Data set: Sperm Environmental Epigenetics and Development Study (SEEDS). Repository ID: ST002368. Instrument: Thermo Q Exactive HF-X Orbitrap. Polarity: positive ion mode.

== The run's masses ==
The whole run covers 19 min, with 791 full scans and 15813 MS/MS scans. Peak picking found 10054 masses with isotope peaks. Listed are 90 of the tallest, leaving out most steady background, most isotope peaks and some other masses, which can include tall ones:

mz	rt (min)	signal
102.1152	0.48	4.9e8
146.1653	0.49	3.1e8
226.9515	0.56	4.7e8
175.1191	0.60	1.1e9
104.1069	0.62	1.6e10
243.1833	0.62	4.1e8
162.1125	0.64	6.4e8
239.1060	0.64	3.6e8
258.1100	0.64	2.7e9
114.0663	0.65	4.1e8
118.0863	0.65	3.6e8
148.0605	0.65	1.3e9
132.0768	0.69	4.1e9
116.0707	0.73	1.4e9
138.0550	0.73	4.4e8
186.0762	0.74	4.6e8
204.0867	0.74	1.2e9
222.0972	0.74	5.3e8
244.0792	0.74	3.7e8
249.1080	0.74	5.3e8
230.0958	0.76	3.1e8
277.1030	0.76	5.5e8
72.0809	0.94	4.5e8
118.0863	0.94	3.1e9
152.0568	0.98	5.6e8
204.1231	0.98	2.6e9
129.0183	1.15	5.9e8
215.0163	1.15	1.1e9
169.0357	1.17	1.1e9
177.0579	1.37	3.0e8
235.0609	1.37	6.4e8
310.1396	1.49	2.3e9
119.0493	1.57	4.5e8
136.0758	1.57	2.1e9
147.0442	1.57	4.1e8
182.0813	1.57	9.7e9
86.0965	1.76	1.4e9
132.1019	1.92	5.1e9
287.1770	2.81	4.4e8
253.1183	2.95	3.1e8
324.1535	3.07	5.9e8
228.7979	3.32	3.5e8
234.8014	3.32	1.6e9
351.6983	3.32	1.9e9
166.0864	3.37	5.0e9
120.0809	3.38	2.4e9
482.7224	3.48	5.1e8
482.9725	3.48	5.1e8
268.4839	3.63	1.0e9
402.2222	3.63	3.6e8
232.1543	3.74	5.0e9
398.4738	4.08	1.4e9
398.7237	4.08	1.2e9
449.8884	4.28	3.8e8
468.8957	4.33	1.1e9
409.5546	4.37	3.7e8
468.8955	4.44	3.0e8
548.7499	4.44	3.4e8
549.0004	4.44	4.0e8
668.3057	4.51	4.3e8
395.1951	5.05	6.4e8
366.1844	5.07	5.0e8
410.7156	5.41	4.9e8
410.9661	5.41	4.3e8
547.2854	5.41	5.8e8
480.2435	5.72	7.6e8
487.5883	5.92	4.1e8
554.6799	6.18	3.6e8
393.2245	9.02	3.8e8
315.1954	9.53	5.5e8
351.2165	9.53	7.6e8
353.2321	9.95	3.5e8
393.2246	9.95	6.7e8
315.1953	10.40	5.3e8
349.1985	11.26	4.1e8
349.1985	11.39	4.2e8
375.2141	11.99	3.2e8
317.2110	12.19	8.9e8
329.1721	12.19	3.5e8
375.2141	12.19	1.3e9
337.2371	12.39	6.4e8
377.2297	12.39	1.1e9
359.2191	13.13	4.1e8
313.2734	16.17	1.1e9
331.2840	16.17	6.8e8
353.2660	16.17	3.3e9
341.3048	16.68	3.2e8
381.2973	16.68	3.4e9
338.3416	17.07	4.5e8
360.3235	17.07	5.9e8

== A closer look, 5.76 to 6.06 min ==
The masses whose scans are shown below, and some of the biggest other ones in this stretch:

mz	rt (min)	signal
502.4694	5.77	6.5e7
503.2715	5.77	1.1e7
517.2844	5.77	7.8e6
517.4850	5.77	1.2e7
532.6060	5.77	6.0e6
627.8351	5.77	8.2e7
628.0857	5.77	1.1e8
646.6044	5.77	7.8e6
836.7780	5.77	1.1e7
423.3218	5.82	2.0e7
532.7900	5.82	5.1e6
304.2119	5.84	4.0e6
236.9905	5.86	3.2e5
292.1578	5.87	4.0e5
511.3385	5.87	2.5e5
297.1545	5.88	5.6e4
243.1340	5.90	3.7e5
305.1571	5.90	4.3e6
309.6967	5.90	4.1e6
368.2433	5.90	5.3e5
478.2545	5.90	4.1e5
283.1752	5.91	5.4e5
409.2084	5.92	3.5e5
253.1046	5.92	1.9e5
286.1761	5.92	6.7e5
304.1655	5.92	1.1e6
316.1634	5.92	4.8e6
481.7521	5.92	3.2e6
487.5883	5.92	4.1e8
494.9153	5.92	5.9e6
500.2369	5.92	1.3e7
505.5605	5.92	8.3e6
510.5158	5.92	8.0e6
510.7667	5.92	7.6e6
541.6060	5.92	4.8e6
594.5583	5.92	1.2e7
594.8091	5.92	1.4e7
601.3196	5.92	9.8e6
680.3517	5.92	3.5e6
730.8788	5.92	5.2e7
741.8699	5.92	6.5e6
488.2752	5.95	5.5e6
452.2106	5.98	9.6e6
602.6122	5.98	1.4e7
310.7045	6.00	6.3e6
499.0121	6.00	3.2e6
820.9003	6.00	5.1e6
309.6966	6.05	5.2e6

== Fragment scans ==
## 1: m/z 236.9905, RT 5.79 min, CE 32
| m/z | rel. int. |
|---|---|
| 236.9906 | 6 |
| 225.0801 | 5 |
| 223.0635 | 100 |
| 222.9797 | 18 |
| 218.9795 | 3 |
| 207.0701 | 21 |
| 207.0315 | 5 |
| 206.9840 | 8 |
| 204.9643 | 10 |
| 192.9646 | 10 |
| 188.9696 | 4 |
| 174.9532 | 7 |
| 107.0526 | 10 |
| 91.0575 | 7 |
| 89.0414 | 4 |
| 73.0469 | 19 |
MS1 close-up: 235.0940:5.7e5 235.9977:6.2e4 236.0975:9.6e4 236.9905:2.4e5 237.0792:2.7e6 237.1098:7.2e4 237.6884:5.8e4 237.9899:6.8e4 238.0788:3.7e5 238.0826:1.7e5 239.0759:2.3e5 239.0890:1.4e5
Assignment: Likely siloxane background ion. Confidence 0.95. The spectrum may be mixed.

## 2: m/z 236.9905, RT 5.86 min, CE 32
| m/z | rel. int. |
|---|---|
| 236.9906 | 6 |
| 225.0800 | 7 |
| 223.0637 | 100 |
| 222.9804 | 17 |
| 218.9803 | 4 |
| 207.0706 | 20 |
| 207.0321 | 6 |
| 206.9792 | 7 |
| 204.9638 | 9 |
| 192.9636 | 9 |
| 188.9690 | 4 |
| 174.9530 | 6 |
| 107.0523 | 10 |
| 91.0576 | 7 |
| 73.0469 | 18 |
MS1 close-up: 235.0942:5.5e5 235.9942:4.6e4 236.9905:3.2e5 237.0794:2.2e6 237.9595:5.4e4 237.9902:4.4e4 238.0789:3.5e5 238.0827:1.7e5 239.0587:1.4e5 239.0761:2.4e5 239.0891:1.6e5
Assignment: Likely siloxane background ion. Confidence 0.95. The spectrum may be mixed.

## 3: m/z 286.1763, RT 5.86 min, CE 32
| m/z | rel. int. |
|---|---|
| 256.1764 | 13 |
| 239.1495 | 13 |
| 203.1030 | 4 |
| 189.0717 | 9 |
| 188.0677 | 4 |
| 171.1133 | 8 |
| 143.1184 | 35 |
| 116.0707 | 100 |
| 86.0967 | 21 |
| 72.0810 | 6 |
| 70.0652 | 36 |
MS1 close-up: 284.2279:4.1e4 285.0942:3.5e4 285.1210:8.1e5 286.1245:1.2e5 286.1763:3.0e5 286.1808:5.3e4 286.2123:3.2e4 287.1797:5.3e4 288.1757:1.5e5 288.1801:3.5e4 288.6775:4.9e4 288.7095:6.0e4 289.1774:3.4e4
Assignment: Tentatively Ala-Val-Pro, CC(N)C(=O)NC(C(=O)N1CCCC1C(=O)O)C(C)C or a related isomer (C13H23N3O4, [M+H]+). Confidence 0.50.
Annotated peaks: m/z 188.0677 C6H10N3O4+ loss of C7H14 | m/z 171.1133 C8H15N2O2+ | m/z 143.1184 C7H15N2O+ | m/z 116.0707 C5H10NO2+ | m/z 86.0967 C5H12N+ | m/z 72.0810 C4H10N+ | m/z 70.0652 C4H8N+

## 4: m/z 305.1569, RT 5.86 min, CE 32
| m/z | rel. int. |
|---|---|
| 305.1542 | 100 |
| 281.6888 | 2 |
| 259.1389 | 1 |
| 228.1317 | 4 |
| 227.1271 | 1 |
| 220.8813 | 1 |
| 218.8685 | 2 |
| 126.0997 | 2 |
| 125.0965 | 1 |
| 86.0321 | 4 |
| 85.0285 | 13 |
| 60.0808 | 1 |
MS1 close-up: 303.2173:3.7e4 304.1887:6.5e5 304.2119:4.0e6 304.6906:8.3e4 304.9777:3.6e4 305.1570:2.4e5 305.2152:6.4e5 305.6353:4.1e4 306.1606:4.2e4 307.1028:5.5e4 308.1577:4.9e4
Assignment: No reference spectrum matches. Formula: undetermined. Fragments with one fitting formula: 125.0965 C8H13O+, 85.0285 C4H5O2+, 60.0808 C3H10N+. Possible markers: 85.0285 (the acylcarnitine marker). The spectrum may be mixed.

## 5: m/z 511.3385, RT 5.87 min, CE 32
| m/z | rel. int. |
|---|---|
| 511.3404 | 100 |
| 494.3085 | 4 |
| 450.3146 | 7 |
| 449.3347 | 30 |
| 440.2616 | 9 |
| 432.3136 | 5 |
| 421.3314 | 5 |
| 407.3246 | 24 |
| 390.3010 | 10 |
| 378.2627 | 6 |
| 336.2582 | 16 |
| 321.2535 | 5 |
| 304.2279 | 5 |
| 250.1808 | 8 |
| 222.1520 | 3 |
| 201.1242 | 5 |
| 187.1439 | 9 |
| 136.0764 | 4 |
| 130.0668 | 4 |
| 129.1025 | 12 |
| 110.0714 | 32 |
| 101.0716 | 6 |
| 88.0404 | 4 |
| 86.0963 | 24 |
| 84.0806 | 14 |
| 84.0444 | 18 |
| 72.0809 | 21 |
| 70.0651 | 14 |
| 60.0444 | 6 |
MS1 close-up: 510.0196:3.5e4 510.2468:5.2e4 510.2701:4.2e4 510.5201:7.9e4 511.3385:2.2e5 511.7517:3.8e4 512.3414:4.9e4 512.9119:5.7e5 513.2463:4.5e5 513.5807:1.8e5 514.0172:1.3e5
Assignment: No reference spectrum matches. Formula: undetermined. Fragments with one fitting formula: 129.1025 C6H13N2O+, 110.0714 C5H8N3+, 101.0716 C4H9N2O+, 86.0963 C5H12N+, 84.0806 C5H10N+, 84.0444 C4H6NO+, 72.0809 C4H10N+, 70.0651 C4H8N+, 60.0444 C2H6NO+. Possible markers: 110.0714 (histidine immonium), 86.0963 (leucine or isoleucine immonium), 84.0806 (lysine or pipecolate immonium).

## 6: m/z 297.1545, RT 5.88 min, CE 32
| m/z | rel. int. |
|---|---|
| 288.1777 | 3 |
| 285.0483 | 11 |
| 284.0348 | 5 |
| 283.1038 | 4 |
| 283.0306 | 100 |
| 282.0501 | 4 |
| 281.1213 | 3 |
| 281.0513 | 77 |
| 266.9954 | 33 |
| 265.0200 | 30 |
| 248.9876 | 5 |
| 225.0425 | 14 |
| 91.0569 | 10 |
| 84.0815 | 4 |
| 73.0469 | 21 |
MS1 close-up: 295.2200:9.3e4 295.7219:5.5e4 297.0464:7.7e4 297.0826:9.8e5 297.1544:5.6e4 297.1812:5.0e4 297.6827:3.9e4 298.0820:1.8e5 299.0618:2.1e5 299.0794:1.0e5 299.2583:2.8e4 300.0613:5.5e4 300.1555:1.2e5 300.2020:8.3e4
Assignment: Likely metal adduct ion. Confidence 0.96. The spectrum may be mixed.

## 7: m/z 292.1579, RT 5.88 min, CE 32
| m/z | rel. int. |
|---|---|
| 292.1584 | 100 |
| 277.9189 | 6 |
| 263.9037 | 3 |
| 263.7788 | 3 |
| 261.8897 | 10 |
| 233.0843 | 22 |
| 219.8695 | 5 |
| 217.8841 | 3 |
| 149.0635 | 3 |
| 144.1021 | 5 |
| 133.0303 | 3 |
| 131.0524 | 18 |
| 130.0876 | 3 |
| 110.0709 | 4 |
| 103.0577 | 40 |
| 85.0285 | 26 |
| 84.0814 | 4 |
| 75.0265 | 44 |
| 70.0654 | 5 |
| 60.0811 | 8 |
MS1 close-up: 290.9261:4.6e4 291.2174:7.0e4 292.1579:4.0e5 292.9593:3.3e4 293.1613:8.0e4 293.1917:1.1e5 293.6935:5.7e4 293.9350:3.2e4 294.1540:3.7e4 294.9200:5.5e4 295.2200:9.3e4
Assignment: Tentative composition C13H26NO4S+. Confidence 0.76.
Annotated peaks: m/z 292.1584 C13H26NO4S+ (precursor) | m/z 233.0843 C10H17O4S+ loss of C3H9N | m/z 149.0635 C6H13O2S+ | m/z 144.1021 C7H14NO2+ | m/z 131.0524 C6H11OS+ | m/z 103.0577 C5H11S+ | m/z 85.0285 C4H5O2+ | m/z 84.0814 C5H10N+ | m/z 75.0265 C3H7S+ | m/z 70.0654 C4H8N+ | m/z 60.0811 C3H10N+

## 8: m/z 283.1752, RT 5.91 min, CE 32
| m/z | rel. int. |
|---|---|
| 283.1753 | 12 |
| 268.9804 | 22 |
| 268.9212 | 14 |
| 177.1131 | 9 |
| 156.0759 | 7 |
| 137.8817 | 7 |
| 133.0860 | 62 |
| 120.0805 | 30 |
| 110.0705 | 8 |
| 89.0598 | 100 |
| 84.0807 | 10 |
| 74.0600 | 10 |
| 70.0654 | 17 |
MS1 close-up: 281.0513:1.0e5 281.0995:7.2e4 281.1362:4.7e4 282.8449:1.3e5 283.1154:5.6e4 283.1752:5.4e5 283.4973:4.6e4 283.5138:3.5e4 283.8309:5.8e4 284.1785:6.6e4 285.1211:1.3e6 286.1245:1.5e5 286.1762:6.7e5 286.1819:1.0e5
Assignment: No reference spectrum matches. Formula: undetermined. Fragments with one fitting formula: 133.0860 C6H13O3+, 120.0805 C8H10N+, 89.0598 C4H9O2+, 84.0807 C5H10N+, 74.0600 C3H8NO+, 70.0654 C4H8N+. Possible markers: 133.0860 (polyethylene glycol unit), 120.0805 (phenylalanine immonium), 89.0598 (polyethylene glycol unit).

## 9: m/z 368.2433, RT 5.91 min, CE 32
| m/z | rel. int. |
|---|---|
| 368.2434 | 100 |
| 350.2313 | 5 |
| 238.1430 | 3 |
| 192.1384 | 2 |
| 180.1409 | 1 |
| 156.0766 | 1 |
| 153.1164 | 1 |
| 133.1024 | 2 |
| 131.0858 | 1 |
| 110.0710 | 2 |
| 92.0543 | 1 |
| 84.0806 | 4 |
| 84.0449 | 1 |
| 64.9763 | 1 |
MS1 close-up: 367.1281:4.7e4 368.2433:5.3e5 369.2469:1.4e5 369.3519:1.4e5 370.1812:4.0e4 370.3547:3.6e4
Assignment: Ion C20H34NO5+, likely [M+H]+ of C20H33NO5; structure open.

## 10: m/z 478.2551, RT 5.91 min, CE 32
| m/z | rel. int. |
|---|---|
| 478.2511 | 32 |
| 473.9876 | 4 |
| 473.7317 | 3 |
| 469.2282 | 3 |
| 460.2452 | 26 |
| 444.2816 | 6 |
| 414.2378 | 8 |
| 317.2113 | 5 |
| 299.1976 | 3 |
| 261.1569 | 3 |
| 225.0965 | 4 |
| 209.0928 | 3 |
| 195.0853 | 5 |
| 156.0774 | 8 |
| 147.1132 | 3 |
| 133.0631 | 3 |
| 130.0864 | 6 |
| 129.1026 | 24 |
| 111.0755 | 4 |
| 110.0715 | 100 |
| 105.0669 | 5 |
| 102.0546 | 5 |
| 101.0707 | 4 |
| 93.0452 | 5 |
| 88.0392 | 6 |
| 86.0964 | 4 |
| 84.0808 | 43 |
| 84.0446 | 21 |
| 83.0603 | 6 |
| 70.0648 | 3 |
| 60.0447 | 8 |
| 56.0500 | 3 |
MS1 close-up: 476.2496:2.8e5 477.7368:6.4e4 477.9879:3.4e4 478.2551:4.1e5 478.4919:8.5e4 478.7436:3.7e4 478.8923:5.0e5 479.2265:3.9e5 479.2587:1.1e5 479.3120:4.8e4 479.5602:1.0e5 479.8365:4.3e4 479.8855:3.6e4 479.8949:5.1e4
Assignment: Ion C24H36N3O7+, likely [M+H]+ of C24H35N3O7; structure open. This scan alone may not settle the call. Confidence 0.71. The spectrum may be mixed.
Annotated peaks: m/z 478.2511 C24H36N3O7+ (precursor) | m/z 460.2452 C24H34N3O6+ loss of H2O | m/z 414.2378 C23H32N3O4+ loss of CH2O2 + H2O | m/z 317.2113 C20H29O3+ | m/z 225.0965 C8H17O7+ | m/z 156.0774 C6H10N3O2+ | m/z 130.0864 C6H12NO2+ | m/z 129.1026 C6H13N2O+ | m/z 110.0715 C5H8N3+ | m/z 105.0669 C3H9N2O2+ | m/z 102.0546 C4H8NO2+ | m/z 101.0707 C4H9N2O+ | m/z 93.0452 C5H5N2+ | m/z 88.0392 C3H6NO2+ | m/z 86.0964 C5H12N+ | m/z 84.0808 C5H10N+ | m/z 84.0446 C4H6NO+ | m/z 83.0603 C4H7N2+ | m/z 60.0447 C2H6NO+

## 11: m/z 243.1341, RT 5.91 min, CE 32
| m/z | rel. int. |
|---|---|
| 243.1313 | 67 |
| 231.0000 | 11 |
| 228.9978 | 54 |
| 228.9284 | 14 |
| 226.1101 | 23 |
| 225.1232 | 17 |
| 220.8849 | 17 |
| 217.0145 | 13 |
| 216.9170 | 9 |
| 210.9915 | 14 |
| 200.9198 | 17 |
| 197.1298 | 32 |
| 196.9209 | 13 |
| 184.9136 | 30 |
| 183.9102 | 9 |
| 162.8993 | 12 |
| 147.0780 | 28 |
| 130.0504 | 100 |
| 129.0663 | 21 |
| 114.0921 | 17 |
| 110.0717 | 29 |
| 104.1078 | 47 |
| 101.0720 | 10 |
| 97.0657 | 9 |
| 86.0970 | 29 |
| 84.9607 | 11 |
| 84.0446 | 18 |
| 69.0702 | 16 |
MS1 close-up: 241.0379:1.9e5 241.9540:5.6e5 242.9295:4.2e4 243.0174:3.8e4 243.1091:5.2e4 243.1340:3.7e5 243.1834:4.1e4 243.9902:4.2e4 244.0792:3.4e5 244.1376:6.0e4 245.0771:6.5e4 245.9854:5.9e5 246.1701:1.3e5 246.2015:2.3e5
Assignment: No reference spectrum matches. Formula: undetermined. Losses from the precursor: H2O to 225.1232, CH2O2 to 197.1298, C5H7NO3 to 114.0921. Fragments with one fitting formula: 130.0504 C5H8NO3+, 129.0663 C5H9N2O2+, 110.0717 C5H8N3+, 86.0970 C5H12N+, 84.0446 C4H6NO+, 69.0702 C5H9+. Possible markers: 110.0717 (histidine immonium), 86.0970 (leucine or isoleucine immonium), 84.0446 (glutamate or glutamine fragment).

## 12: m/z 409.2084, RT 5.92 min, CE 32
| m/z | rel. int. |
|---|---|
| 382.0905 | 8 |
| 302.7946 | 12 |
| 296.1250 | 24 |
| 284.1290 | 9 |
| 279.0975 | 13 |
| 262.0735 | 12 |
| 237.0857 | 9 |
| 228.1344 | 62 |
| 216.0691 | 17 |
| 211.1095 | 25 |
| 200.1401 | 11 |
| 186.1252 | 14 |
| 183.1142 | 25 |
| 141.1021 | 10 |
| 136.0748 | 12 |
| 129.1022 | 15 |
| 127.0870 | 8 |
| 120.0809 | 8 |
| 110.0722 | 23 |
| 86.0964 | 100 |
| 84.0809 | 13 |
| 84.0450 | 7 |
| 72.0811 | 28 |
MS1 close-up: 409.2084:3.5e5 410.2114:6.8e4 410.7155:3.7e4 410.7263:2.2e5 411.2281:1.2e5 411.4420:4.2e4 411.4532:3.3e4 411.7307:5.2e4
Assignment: Tentatively Ile-Asn-Tyr, CCC(C)C(N)C(=O)NC(CC(N)=O)C(=O)NC(Cc1ccc(O)cc1)C(=O)O or a related isomer (C19H28N4O6, [M+H]+). Confidence 0.52.
Annotated peaks: m/z 296.1250 C13H18N3O5+ | m/z 284.1290 C17H18NO3+ | m/z 279.0975 C13H15N2O5+ | m/z 262.0735 C16H10N2O2+• | m/z 228.1344 C10H18N3O3+ | m/z 216.0691 C15H8N2+• | m/z 200.1401 C9H18N3O2+ | m/z 141.1021 C7H13N2O+ | m/z 136.0748 C6H8N4+• | m/z 129.1022 C6H13N2O+ | m/z 127.0870 C6H11N2O+ | m/z 120.0809 C8H10N+ | m/z 110.0722 C5H8N3+ | m/z 86.0964 C5H12N+ | m/z 84.0809 C5H10N+ | m/z 84.0450 C4H6NO+ | m/z 72.0811 C4H10N+
Possible structures for C19H28N4O6 [M+H]+ (probability): Ile-Asn-Tyr, CCC(C)C(N)C(=O)NC(CC(N)=O)C(=O)NC(Cc1ccc(O)cc1)C(=O)O (0.16) | Leu-Asn-Tyr, CC(C)CC(N)C(=O)NC(CC(N)=O)C(=O)NC(Cc1ccc(O)cc1)C(=O)O (0.14) | other (0.70)

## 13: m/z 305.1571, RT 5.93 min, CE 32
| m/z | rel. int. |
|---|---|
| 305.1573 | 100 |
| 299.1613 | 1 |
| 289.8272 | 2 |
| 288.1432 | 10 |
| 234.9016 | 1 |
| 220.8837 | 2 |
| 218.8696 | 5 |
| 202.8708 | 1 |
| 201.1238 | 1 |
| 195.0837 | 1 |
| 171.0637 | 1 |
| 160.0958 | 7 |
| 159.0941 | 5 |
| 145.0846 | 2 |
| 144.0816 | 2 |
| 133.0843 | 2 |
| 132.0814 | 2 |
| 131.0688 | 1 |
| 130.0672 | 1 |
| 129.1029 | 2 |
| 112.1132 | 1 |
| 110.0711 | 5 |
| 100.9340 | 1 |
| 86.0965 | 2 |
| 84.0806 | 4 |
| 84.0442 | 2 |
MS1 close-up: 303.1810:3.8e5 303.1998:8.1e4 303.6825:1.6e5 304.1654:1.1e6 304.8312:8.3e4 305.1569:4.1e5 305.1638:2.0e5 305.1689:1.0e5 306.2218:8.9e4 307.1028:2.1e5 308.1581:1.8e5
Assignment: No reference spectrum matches. Formula: undetermined. Fragments with one fitting formula: 132.0814 C9H10N+, 129.1029 C6H13N2O+, 110.0711 C5H8N3+, 86.0965 C5H12N+, 84.0806 C5H10N+, 84.0442 C4H6NO+. Possible markers: 110.0711 (histidine immonium), 86.0965 (leucine or isoleucine immonium), 84.0806 (lysine or pipecolate immonium).

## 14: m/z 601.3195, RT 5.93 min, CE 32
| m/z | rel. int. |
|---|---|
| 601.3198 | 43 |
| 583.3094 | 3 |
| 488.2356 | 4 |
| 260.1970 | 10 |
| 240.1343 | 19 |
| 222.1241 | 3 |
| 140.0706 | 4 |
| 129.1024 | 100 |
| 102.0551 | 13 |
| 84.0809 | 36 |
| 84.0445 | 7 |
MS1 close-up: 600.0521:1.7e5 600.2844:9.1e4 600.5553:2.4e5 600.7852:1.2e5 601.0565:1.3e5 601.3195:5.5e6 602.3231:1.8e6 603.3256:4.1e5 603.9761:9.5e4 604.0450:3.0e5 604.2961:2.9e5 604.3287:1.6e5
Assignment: Ion C26H45N6O10+, likely [M+H]+ of C26H44N6O10; structure open. Confidence 0.81.
Annotated peaks: m/z 601.3198 C26H45N6O10+ (precursor) | m/z 260.1970 C12H26N3O3+ | m/z 240.1343 C11H18N3O3+ | m/z 140.0706 C7H10NO2+ | m/z 129.1024 C6H13N2O+ | m/z 102.0551 C4H8NO2+ | m/z 84.0809 C5H10N+ | m/z 84.0445 C4H6NO+

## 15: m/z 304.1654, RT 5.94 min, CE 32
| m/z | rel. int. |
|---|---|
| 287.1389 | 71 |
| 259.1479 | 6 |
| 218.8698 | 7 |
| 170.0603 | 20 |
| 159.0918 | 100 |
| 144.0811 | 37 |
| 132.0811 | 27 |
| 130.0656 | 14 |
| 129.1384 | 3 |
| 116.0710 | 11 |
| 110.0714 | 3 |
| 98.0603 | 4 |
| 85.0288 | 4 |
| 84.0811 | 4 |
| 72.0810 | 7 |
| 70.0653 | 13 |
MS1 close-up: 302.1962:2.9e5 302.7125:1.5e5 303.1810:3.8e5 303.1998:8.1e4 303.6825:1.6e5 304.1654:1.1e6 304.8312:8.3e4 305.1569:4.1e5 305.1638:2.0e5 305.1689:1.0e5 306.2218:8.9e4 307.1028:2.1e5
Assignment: [M+H]+ of C16H21N3O3; probably tryptophylvaline, CC(C)C(NC(=O)C(N)Cc1c[nH]c2ccccc12)C(=O)O or a near isomer. Confidence 0.74.
Annotated peaks: m/z 287.1389 C16H19N2O3+ loss of NH3 | m/z 170.0603 C11H8NO+ | m/z 159.0918 C10H11N2+ | m/z 144.0811 C10H10N+ | m/z 132.0811 C9H10N+ | m/z 130.0656 C9H8N+ | m/z 116.0710 C5H10NO2+ | m/z 98.0603 C5H8NO+ | m/z 72.0810 C4H10N+ | m/z 70.0653 C4H8N+

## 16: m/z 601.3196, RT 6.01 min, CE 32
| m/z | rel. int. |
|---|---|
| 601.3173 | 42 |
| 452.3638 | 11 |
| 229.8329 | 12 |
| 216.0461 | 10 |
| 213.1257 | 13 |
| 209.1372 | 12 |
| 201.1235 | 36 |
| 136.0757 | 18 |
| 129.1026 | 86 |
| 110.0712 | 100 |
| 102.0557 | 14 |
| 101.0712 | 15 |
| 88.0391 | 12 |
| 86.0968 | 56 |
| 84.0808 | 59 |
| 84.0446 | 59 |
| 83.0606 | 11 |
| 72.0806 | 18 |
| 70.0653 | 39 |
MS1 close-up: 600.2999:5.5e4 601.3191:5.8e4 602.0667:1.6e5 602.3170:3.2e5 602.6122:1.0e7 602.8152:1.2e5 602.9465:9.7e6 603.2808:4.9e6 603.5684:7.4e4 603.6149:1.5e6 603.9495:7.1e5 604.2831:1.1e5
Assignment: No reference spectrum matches. Formula: undetermined. Fragments with one fitting formula: 136.0757 C8H10NO+, 129.1026 C6H13N2O+, 110.0712 C5H8N3+, 101.0712 C4H9N2O+, 88.0391 C3H6NO2+, 86.0968 C5H12N+, 84.0808 C5H10N+, 84.0446 C4H6NO+, 83.0606 C4H7N2+, 72.0806 C4H10N+, 70.0653 C4H8N+. Possible markers: 136.0757 (tyrosine immonium), 110.0712 (histidine immonium), 86.0968 (leucine or isoleucine immonium). The spectrum may be mixed.

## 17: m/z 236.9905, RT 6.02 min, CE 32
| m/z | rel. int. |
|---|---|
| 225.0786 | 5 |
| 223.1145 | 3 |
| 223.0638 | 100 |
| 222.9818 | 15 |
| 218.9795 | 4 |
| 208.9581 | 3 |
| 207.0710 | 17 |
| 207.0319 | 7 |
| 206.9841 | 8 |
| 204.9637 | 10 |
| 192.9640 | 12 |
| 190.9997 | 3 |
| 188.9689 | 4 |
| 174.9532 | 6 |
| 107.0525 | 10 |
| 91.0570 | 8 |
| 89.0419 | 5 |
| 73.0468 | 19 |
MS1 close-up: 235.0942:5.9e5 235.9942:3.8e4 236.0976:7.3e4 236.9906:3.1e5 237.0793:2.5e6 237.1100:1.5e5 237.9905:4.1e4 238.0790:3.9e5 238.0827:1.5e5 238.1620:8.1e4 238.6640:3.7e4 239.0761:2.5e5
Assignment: Likely siloxane background ion. Confidence 0.95. The spectrum may be mixed.

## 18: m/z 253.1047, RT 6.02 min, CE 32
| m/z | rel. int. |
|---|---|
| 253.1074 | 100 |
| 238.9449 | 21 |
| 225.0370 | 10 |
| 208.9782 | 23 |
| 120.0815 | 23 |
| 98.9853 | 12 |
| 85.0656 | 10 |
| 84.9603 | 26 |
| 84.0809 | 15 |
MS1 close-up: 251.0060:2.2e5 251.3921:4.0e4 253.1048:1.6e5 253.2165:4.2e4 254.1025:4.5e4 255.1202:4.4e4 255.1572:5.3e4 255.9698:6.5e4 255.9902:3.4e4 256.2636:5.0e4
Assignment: Likely inorganic or metal-containing ion. This scan alone may not settle the call. Confidence 0.78.

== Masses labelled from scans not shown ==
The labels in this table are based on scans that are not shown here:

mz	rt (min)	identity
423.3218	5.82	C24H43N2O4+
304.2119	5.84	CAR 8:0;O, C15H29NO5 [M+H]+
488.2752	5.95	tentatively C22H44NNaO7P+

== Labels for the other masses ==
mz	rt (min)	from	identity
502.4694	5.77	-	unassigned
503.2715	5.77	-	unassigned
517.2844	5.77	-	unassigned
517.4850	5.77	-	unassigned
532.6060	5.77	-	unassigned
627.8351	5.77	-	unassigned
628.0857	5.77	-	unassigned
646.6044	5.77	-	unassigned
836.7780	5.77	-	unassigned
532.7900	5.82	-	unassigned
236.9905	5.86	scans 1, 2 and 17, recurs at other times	probably a siloxane background ion (perhaps background, or a peak's tail)
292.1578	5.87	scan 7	tentatively C13H26NO4S+
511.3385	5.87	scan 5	unassigned
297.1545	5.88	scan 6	probably a metal adduct ion
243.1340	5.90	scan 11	unassigned
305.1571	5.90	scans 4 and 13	unassigned
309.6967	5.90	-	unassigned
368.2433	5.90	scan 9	probably C20H33NO5 [M+H]+
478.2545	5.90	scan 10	probably C24H35N3O7 [M+H]+ (the spectrum may be mixed)
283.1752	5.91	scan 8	unassigned
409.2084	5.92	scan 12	tentatively Ile-Asn-Tyr or an isomer, C19H28N4O6 [M+H]+
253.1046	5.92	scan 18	probably an inorganic or metal-containing ion
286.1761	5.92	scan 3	tentatively Ala-Val-Pro or an isomer, C13H23N3O4 [M+H]+
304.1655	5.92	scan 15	likely tryptophylvaline or an isomer, C16H21N3O3 [M+H]+
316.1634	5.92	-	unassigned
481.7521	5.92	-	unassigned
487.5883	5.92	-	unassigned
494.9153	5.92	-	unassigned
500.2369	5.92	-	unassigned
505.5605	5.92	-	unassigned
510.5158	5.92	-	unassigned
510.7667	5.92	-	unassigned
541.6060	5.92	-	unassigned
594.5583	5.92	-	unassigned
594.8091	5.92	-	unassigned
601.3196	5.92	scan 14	probably C26H44N6O10 [M+H]+
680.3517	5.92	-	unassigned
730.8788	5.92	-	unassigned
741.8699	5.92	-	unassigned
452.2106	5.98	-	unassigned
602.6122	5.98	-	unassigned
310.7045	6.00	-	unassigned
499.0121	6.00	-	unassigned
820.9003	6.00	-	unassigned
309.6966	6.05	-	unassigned